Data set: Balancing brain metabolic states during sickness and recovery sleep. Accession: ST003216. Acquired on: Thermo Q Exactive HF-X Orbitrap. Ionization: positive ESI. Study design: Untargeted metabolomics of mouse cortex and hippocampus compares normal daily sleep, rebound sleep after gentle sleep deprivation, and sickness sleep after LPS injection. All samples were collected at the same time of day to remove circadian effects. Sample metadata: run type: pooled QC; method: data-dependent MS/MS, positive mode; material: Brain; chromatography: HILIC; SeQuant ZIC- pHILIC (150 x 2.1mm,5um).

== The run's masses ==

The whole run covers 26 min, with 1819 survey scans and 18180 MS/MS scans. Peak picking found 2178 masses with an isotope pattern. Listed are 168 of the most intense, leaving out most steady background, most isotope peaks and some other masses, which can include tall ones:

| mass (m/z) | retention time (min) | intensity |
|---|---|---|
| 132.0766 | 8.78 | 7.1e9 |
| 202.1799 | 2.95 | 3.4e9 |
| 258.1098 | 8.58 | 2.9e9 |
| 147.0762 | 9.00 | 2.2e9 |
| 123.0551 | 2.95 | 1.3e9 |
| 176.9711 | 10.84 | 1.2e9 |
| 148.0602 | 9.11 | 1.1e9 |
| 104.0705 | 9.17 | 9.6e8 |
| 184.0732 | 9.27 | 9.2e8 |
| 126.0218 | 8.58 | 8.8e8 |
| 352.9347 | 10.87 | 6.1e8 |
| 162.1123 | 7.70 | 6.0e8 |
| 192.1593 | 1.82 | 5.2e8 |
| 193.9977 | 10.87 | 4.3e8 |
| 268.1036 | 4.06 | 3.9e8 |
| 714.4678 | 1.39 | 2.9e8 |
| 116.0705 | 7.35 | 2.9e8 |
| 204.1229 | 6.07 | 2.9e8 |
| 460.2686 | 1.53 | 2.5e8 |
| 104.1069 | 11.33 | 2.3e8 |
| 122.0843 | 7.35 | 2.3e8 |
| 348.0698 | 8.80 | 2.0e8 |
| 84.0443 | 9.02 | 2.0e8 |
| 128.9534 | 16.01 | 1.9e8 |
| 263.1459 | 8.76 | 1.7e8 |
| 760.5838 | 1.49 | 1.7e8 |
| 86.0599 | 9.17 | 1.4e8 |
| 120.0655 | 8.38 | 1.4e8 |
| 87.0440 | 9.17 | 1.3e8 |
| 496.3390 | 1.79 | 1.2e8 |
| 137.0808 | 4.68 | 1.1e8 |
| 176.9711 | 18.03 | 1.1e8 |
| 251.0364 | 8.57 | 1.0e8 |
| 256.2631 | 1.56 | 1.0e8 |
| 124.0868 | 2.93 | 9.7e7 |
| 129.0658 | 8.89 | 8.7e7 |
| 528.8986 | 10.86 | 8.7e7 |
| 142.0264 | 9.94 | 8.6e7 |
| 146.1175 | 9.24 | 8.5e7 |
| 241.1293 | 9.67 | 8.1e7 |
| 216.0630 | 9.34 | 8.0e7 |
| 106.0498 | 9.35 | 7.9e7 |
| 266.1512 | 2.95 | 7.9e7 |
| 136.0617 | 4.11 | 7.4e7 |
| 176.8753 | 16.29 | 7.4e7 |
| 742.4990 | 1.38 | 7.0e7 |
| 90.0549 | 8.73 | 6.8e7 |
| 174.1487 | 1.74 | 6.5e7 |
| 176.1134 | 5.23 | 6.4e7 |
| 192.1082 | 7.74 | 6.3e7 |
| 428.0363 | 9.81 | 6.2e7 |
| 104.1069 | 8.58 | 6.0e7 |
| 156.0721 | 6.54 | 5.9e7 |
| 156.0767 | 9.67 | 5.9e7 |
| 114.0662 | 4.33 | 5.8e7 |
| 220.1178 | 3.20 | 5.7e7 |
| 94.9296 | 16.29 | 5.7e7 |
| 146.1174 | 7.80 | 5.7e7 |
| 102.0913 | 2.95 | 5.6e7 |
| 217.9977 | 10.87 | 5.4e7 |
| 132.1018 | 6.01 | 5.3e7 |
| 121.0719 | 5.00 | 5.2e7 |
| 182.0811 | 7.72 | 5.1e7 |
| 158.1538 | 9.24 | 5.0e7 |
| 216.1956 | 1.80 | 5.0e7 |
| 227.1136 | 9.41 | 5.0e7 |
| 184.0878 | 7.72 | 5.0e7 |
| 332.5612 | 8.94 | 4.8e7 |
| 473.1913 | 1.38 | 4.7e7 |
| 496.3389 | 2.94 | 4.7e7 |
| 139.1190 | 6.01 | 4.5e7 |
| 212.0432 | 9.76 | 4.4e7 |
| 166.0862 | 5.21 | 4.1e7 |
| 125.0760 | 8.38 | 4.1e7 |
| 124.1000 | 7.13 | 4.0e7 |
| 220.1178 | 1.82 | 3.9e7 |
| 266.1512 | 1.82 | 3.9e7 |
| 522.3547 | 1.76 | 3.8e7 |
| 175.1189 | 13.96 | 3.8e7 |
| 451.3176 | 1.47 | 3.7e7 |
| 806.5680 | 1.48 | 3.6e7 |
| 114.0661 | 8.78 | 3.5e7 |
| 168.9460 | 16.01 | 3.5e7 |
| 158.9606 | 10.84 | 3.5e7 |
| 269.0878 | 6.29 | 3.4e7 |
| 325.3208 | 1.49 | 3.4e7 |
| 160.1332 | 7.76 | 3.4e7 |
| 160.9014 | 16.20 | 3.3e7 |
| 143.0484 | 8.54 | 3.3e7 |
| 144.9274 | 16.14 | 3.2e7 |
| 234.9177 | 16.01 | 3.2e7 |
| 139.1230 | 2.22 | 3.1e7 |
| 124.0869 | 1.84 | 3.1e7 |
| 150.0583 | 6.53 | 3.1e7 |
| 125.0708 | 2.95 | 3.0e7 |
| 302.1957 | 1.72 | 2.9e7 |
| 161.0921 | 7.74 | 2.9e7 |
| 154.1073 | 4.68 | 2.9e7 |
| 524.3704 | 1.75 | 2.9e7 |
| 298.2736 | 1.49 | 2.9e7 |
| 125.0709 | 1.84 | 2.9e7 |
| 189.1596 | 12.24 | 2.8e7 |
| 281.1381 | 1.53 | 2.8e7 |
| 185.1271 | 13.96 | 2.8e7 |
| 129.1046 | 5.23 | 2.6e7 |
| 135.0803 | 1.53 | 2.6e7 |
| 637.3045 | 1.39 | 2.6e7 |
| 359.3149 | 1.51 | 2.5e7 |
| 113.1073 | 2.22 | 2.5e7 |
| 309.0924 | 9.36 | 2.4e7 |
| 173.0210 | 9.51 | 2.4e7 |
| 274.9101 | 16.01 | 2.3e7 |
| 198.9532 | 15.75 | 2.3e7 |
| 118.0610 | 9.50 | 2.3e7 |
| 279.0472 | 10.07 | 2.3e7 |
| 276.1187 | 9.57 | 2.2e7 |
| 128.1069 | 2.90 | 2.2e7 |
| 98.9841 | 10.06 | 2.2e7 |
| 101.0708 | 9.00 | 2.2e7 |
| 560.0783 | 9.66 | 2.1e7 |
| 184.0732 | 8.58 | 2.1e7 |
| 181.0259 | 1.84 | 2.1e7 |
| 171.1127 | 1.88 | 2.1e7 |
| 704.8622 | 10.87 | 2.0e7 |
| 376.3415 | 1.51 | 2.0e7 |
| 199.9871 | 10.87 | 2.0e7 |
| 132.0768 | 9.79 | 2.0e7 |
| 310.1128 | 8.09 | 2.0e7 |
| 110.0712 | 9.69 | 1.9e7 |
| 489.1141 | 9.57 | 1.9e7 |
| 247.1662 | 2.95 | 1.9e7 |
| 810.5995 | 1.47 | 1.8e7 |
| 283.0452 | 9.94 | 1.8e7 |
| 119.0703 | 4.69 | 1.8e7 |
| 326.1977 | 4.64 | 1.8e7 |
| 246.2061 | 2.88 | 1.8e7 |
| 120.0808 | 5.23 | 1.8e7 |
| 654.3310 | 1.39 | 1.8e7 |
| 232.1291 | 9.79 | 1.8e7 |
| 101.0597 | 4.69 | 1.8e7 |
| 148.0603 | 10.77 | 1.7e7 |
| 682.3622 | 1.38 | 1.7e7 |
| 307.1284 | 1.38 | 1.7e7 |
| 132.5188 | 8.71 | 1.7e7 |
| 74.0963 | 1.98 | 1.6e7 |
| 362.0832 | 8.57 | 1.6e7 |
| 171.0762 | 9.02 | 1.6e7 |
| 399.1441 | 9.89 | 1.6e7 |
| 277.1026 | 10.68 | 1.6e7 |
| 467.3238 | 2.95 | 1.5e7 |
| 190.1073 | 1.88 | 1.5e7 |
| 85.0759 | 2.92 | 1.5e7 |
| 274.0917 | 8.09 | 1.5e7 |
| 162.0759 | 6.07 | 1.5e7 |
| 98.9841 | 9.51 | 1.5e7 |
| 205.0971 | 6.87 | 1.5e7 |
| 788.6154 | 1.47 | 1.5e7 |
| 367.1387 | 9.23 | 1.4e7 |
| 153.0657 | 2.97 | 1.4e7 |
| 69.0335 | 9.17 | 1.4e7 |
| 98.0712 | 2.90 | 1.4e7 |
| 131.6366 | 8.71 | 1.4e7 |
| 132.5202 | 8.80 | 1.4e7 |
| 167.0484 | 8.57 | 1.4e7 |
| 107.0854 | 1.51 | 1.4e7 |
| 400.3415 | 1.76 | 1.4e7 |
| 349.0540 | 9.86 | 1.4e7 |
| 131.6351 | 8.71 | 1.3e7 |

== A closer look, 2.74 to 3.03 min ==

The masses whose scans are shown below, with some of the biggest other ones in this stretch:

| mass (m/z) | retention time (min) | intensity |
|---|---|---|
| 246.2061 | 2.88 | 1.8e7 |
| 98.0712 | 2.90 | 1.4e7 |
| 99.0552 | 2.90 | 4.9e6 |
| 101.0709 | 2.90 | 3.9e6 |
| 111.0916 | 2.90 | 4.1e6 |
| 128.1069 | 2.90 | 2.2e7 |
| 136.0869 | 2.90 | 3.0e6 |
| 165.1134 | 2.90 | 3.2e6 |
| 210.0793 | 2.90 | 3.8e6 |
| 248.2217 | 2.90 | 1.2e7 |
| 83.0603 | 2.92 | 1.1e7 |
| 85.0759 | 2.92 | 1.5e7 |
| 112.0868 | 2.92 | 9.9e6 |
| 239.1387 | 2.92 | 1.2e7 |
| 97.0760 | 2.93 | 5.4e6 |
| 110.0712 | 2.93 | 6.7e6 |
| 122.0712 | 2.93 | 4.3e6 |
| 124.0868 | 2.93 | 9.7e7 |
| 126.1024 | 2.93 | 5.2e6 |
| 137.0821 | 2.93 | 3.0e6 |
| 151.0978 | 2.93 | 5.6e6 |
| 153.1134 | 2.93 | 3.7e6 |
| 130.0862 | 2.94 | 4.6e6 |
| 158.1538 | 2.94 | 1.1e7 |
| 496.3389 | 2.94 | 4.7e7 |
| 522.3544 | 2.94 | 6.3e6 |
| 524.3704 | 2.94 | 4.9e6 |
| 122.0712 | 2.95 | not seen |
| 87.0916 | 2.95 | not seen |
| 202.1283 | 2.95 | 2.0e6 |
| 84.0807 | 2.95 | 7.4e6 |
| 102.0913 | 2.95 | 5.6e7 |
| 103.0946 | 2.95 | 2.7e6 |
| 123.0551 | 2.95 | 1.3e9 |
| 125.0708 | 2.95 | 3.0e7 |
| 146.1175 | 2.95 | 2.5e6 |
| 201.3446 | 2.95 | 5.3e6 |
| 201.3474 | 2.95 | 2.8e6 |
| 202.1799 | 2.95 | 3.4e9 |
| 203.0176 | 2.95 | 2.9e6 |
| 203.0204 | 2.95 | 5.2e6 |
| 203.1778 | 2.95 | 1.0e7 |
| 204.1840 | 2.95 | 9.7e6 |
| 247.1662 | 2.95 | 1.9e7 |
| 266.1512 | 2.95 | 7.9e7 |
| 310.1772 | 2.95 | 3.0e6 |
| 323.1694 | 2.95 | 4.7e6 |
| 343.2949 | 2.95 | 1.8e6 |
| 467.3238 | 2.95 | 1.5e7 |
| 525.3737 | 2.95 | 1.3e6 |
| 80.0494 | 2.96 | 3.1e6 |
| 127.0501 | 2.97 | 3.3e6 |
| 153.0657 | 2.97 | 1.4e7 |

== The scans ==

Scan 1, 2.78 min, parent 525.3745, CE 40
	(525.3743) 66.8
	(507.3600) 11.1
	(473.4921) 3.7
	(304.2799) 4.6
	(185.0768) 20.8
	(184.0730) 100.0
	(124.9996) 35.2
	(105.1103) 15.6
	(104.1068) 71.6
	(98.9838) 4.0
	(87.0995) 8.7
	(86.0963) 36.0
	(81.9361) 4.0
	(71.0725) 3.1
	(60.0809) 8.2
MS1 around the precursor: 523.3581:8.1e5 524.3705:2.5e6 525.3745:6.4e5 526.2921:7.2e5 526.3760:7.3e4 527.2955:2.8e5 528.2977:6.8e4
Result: The ion is C26H55NO7P+. What was isolated is the M+1 isotope of that ion.

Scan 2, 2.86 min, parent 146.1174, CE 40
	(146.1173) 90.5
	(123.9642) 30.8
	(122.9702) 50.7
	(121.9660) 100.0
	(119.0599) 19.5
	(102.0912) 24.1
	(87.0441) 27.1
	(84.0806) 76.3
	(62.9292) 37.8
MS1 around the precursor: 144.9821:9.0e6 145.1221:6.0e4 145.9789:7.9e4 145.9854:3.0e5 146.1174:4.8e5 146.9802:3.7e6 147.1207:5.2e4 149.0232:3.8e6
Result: Tentative composition C7H16NO2+.

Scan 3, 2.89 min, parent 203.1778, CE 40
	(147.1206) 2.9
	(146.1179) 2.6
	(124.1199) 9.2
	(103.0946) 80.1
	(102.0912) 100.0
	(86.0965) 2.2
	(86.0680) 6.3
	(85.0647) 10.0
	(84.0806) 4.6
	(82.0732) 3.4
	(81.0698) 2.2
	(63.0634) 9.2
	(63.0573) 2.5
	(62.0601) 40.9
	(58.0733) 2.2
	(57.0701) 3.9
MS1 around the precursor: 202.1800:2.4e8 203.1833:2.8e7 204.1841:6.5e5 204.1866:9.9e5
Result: Possibly a dimer of the ion at 102.0912. The spectrum may be mixed.

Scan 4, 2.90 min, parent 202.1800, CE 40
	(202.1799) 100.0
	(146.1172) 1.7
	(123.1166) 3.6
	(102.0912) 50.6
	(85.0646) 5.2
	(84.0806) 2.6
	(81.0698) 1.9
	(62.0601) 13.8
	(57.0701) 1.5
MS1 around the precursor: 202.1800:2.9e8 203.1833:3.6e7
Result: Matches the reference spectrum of 4-Hydroxy-1-(2-hydroxyethyl)-2,2,6,6-tetramethylpiperidine. Formula C11H23NO2, ion [M+H]+, structure CC1(C)CC(O)CC(C)(C)N1CCO.
Peak formulas, by exact mass:
- 62.0601: C2H8NO+
- 81.0698: C6H9+
- 84.0806: C5H10N+ tetrahydropyridinium (piperidine type)
- 85.0646: C5H9O+
- 102.0912: C5H12NO+
- 123.1166: C9H15+
- 146.1172: C7H16NO2+ loss of C4H8
- 202.1799: C11H24NO2+ precursor

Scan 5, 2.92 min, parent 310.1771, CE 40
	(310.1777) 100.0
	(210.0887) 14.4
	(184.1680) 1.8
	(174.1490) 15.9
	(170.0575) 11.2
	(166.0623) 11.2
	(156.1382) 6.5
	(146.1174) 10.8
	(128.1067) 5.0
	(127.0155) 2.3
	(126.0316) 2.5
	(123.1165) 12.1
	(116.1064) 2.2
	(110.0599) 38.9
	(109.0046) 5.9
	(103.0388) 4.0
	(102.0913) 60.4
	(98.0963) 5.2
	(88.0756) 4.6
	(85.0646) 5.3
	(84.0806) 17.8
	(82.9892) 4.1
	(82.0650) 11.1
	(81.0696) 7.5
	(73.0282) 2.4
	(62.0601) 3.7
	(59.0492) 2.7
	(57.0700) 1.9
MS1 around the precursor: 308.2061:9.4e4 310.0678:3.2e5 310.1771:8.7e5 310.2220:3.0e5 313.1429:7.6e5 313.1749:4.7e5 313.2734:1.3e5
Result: Tentative formulas, best first: C13H29NO5P+, score 0.56. Under C13H29NO5P+: fragments: 210.0887 C7H17NO4P+, 174.1490 C9H20NO2+, 170.0575 C4H13NO4P+, 166.0623 C5H13NO3P+, 156.1382 C9H18NO+, 146.1174 C7H16NO2+, 128.1067 C7H14NO+, 126.0316 C2H9NO3P+, 123.1165 C9H15+, 110.0599 C6H8NO+, 109.0046 C2H6O3P+, 102.0913 C5H12NO+, 98.0963 C6H12N+, 88.0756 C4H10NO+, 85.0646 C5H9O+, 84.0806 C5H10N+, 82.9892 H4O3P+, 82.0650 C5H8N+, 81.0696 C6H9+, 73.0282 C3H5O2+, 62.0601 C2H8NO+, 59.0492 C3H7O+.

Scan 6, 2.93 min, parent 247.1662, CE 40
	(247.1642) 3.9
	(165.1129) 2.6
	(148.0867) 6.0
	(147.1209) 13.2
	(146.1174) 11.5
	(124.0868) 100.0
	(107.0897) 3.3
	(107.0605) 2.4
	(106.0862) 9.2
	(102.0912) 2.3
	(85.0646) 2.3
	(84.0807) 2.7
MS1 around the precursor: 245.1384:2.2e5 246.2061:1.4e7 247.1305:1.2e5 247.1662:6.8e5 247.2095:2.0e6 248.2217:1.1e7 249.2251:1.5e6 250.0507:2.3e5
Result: The ion is C12H19N6+.
Peak formulas, by exact mass:
- 124.0868: C6H10N3+
- 148.0867: C8H10N3+ loss of C4H9N3
- 247.1642: C12H19N6+ precursor

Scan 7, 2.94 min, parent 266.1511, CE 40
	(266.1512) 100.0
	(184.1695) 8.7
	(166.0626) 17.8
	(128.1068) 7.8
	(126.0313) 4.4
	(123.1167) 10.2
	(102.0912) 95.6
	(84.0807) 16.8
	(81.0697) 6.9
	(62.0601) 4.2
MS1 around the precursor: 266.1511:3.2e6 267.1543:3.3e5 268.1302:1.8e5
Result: Fragments with one fitting formula: 128.1068 C7H14NO+, 123.1167 C9H15+, 102.0912 C5H12NO+, 84.0807 C5H10N+, 81.0697 C6H9+. Tentative formulas, best first: C11H25NO4P+, score 0.24; C13H25KNO2+, score 0.09.

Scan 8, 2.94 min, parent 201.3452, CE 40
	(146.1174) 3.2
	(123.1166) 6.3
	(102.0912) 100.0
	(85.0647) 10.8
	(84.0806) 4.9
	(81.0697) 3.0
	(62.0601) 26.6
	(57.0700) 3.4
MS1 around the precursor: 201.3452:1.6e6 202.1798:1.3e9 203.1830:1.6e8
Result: No confident match or formula.

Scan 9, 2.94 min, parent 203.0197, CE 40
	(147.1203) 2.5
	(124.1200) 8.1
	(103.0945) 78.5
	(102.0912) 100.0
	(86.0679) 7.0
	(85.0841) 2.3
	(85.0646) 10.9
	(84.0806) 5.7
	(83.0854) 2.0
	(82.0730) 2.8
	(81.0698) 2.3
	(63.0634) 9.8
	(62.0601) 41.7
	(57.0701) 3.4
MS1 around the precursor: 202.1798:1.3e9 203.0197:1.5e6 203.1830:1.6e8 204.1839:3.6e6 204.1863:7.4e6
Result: No confident match or formula. The spectrum may be mixed.

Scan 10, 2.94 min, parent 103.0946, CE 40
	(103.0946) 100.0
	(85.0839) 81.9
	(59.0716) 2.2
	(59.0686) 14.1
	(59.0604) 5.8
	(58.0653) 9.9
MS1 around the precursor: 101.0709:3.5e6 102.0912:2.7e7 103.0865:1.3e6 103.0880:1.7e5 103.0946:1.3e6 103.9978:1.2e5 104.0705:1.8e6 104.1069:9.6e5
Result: The ion is C5H12NO+. What was isolated is the M+1 isotope of that ion. The spectrum may be mixed.

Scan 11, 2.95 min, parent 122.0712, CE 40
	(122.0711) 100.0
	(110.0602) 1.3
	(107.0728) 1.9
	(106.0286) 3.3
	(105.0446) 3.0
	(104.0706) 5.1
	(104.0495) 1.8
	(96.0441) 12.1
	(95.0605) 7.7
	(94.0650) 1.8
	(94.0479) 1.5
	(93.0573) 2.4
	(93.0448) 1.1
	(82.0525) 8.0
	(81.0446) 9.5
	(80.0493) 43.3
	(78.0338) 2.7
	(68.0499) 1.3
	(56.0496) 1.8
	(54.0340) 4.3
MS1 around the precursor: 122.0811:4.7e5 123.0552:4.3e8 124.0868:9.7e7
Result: The ion is C6H8N3+.
Peak formulas, by exact mass:
- 54.0340: C3H4N+ loss of C3H4N2
- 56.0496: C3H6N+ loss of C3H2N2
- 78.0338: C5H4N+ loss of CH4N2
- 80.0493: C5H6N+ loss of CH2N2
- 81.0446: C4H5N2+ loss of C2H3N
- 95.0605: C5H7N2+ loss of HCN
- 105.0446: C6H5N2+ loss of NH3
- 122.0711: C6H8N3+ precursor

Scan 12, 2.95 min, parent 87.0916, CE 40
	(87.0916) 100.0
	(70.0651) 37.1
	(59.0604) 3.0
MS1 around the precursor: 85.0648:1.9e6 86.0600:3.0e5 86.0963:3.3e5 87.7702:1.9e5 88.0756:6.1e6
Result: [M+H]+ of C4H10N2; best candidate, uncertain: Piperazine, C1CNCCN1.
Peak formulas, by exact mass:
- 59.0604: C2H7N2+ loss of C2H4
- 70.0651: C4H8N+ loss of NH3
- 87.0916: C4H11N2+ precursor
Candidates for C4H10N2 [M+H]+, with the chance of each:
- Piperazine, C1CNCCN1 69%
- pyrrolidin-3-amine, NC1CCNC1 4%
- something else 27%

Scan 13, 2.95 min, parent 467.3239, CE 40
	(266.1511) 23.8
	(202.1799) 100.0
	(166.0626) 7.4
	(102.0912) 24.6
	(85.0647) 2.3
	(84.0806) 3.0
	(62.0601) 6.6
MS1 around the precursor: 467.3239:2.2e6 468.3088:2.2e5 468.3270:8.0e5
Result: Fragments with one fitting formula: 102.0912 C5H12NO+, 62.0601 C2H8NO+. Tentative formulas, best first: C27H44N2NaO3+, score 0.10.

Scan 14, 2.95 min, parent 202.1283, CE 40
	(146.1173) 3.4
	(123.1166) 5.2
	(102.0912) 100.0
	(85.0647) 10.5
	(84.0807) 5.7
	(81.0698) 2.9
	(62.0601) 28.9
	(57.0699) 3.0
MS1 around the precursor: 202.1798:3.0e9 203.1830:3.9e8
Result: No annotation. The spectrum may be mixed.

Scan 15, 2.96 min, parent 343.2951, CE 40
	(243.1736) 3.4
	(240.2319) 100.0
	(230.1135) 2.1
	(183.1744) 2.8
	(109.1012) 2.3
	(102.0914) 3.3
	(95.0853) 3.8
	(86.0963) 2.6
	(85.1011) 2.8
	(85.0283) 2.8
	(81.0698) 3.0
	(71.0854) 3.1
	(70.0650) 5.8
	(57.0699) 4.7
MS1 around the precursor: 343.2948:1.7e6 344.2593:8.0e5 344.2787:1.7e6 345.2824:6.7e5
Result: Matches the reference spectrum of Lauramidopropyl betaine. Formula C19H38N2O3, ion [M+H]+, structure CCCCCCCCCCCC(=O)NCCC[N+](C)(C)CC(=O)[O-]. Chain, branch and double-bond positions are not determined.
Peak formulas, by exact mass:
- 57.0699: C4H9+
- 71.0854: C5H11+
- 81.0698: C6H9+
- 85.1011: C6H13+
- 95.0853: C7H11+
- 109.1012: C8H13+
- 183.1744: C12H23O+
- 240.2319: C15H30NO+

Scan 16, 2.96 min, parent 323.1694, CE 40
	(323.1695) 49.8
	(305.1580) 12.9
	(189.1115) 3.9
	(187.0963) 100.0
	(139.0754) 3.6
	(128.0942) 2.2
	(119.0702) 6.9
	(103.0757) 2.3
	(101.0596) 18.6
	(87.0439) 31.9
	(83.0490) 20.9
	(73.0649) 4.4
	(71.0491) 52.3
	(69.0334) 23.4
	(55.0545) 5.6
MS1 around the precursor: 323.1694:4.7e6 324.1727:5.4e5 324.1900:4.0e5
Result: Tentative composition C14H27O8+.
Peak formulas, by exact mass:
- 55.0545: C4H7+
- 69.0334: C4H5O+
- 71.0491: C4H7O+
- 73.0649: C4H9O+
- 83.0490: C5H7O+
- 87.0439: C4H7O2+
- 101.0596: C5H9O2+
- 119.0702: C5H11O3+
- 187.0963: C9H15O4+
- 305.1580: C14H25O7+ loss of H2O
- 323.1695: C14H27O8+ precursor
Candidates for C14H26O8 [M+H]+, with the chance of each:
- C=C(C)C(=O)OCC(CO)(CO)COCC(CO)(CO)CO 12%
- OCC1(CO)COC(CCC2OCC(CO)(CO)CO2)OC1 (in silico) 3%
- something else 85%

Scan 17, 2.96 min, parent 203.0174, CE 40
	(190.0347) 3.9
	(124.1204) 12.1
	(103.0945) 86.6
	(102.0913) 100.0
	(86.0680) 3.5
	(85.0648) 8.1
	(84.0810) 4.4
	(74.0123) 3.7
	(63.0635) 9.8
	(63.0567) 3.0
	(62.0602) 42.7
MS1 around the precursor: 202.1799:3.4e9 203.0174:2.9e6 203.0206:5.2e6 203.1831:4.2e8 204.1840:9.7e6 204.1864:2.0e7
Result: No confident match or formula. The spectrum may be mixed.

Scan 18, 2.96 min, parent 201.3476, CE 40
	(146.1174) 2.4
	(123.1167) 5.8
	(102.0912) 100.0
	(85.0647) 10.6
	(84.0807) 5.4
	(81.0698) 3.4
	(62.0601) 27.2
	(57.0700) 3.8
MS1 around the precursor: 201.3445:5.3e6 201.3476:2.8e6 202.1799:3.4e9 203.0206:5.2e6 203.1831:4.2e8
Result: Unassigned. The spectrum may be mixed.

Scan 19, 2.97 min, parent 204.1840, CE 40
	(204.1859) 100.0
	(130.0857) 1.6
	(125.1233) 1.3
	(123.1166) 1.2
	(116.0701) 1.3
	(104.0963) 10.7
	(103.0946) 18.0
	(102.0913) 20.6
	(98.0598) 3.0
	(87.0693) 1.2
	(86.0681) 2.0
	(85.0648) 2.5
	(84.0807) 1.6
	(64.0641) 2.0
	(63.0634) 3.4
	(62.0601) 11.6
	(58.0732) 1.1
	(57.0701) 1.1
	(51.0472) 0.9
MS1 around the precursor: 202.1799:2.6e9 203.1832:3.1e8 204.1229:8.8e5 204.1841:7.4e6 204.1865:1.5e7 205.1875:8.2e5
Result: No confident match or formula.

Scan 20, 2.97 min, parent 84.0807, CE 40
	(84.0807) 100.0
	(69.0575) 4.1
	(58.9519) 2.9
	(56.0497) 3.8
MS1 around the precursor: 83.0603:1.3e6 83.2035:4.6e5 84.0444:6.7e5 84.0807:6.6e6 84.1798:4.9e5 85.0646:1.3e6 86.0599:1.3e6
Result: The ion is C5H10N+.
Peak formulas, by exact mass:
- 56.0497: C3H6N+ loss of C2H4
- 84.0807: C5H10N+ precursor
Candidates for C5H9N [M+H]+, with the chance of each:
- N,2-dimethylcycloprop-2-en-1-amine, CNC1C=C1C 14%
- 1-methyl-1-azaspiro[2.2]pentane, CN1CC12CC2 10%
- pent-1-en-3-imine, C=CC(=N)CC 9%
- Tetrahydropyridine, C1=CNCCC1 7%
- 2-ethenyl-3-methylaziridine, C=CC1NC1C 5%
- something else 55%

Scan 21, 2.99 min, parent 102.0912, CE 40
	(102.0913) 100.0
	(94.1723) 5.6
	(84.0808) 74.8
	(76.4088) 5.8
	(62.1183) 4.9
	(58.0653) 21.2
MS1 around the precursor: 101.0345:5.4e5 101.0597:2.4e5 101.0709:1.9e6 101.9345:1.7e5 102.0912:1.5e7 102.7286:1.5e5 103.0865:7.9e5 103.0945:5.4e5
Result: Elutes with scan 4, which has this ion among its fragments, so it may be a piece formed before the scan. From this scan alone: The ion is C5H12NO+.
Peak formulas, by exact mass:
- 58.0653: C3H8N+ loss of C2H4O
- 84.0808: C5H10N+ loss of H2O
- 102.0913: C5H12NO+ precursor

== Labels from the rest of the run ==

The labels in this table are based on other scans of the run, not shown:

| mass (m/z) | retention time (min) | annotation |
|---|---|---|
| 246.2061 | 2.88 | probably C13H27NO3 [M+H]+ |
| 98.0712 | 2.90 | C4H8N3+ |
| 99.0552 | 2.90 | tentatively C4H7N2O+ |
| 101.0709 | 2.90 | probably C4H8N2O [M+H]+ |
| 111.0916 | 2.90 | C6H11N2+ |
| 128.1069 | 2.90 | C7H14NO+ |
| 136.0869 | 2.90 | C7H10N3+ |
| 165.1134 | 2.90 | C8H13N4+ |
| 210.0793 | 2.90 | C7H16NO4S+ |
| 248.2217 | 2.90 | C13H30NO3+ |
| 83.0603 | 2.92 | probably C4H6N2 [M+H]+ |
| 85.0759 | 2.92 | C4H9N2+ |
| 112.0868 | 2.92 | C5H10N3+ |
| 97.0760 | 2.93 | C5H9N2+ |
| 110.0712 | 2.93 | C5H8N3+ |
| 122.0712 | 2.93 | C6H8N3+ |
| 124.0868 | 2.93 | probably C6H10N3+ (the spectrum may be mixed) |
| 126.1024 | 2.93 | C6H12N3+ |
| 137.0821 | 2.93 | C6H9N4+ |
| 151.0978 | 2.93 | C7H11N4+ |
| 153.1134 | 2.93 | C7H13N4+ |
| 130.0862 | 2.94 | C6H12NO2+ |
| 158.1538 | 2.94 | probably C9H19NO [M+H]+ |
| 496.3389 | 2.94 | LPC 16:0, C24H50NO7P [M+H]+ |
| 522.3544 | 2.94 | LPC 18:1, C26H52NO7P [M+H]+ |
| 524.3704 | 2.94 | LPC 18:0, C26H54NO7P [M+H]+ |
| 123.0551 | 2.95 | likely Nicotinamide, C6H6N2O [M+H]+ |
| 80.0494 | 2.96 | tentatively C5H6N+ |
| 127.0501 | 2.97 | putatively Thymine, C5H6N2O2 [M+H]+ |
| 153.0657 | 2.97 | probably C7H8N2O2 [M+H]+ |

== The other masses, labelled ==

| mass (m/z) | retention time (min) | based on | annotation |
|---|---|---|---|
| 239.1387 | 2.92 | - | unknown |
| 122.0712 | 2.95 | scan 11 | C6H8N3+ (not in the survey scan, so doubtful) |
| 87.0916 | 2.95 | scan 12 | tentatively Piperazine, C4H10N2 [M+H]+ (not in the survey scan, so doubtful) |
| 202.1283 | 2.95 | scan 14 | unknown |
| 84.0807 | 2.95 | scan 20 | C5H10N+ |
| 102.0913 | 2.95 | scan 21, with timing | C5H12NO+, probably an in-source fragment of the molecule that gives 202.1799 (C11H23NO2), usually a lab contaminant |
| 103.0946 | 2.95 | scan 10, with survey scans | probably an isotope peak of 102.0913 |
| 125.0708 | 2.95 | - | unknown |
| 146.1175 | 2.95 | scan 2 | tentatively C7H16NO2+ |
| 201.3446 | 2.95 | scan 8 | unknown |
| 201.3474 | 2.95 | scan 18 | unknown |
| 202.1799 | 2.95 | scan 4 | putatively 4-Hydroxy-1-(2-hydroxyethyl)-2,2,6,6-tetramethylpiperidine, C11H23NO2 [M+H]+, usually a lab contaminant |
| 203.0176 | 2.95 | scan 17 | unknown |
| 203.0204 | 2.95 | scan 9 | unknown |
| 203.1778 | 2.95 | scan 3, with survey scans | probably an isotope peak of 202.1799 |
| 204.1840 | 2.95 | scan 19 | unknown |
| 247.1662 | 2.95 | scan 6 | C12H19N6+ |
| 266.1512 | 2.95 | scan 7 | unknown |
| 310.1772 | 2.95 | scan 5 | unknown |
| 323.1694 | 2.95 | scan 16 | tentatively C14H27O8+ |
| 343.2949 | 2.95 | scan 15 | putatively Lauramidopropyl betaine or an isomer, C19H38N2O3 [M+H]+, usually a lab contaminant |
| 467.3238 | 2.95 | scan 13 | unknown |
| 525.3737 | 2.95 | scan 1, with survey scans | probably an isotope peak of 524.3704 |

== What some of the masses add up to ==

- At 2.95 min, 2 masses probably come from one molecule, putatively 4-Hydroxy-1-(2-hydroxyethyl)-2,2,6,6-tetramethylpiperidine (C11H23NO2), usually a lab contaminant: 202.1799 [M+H]+ and 102.0913 fragment.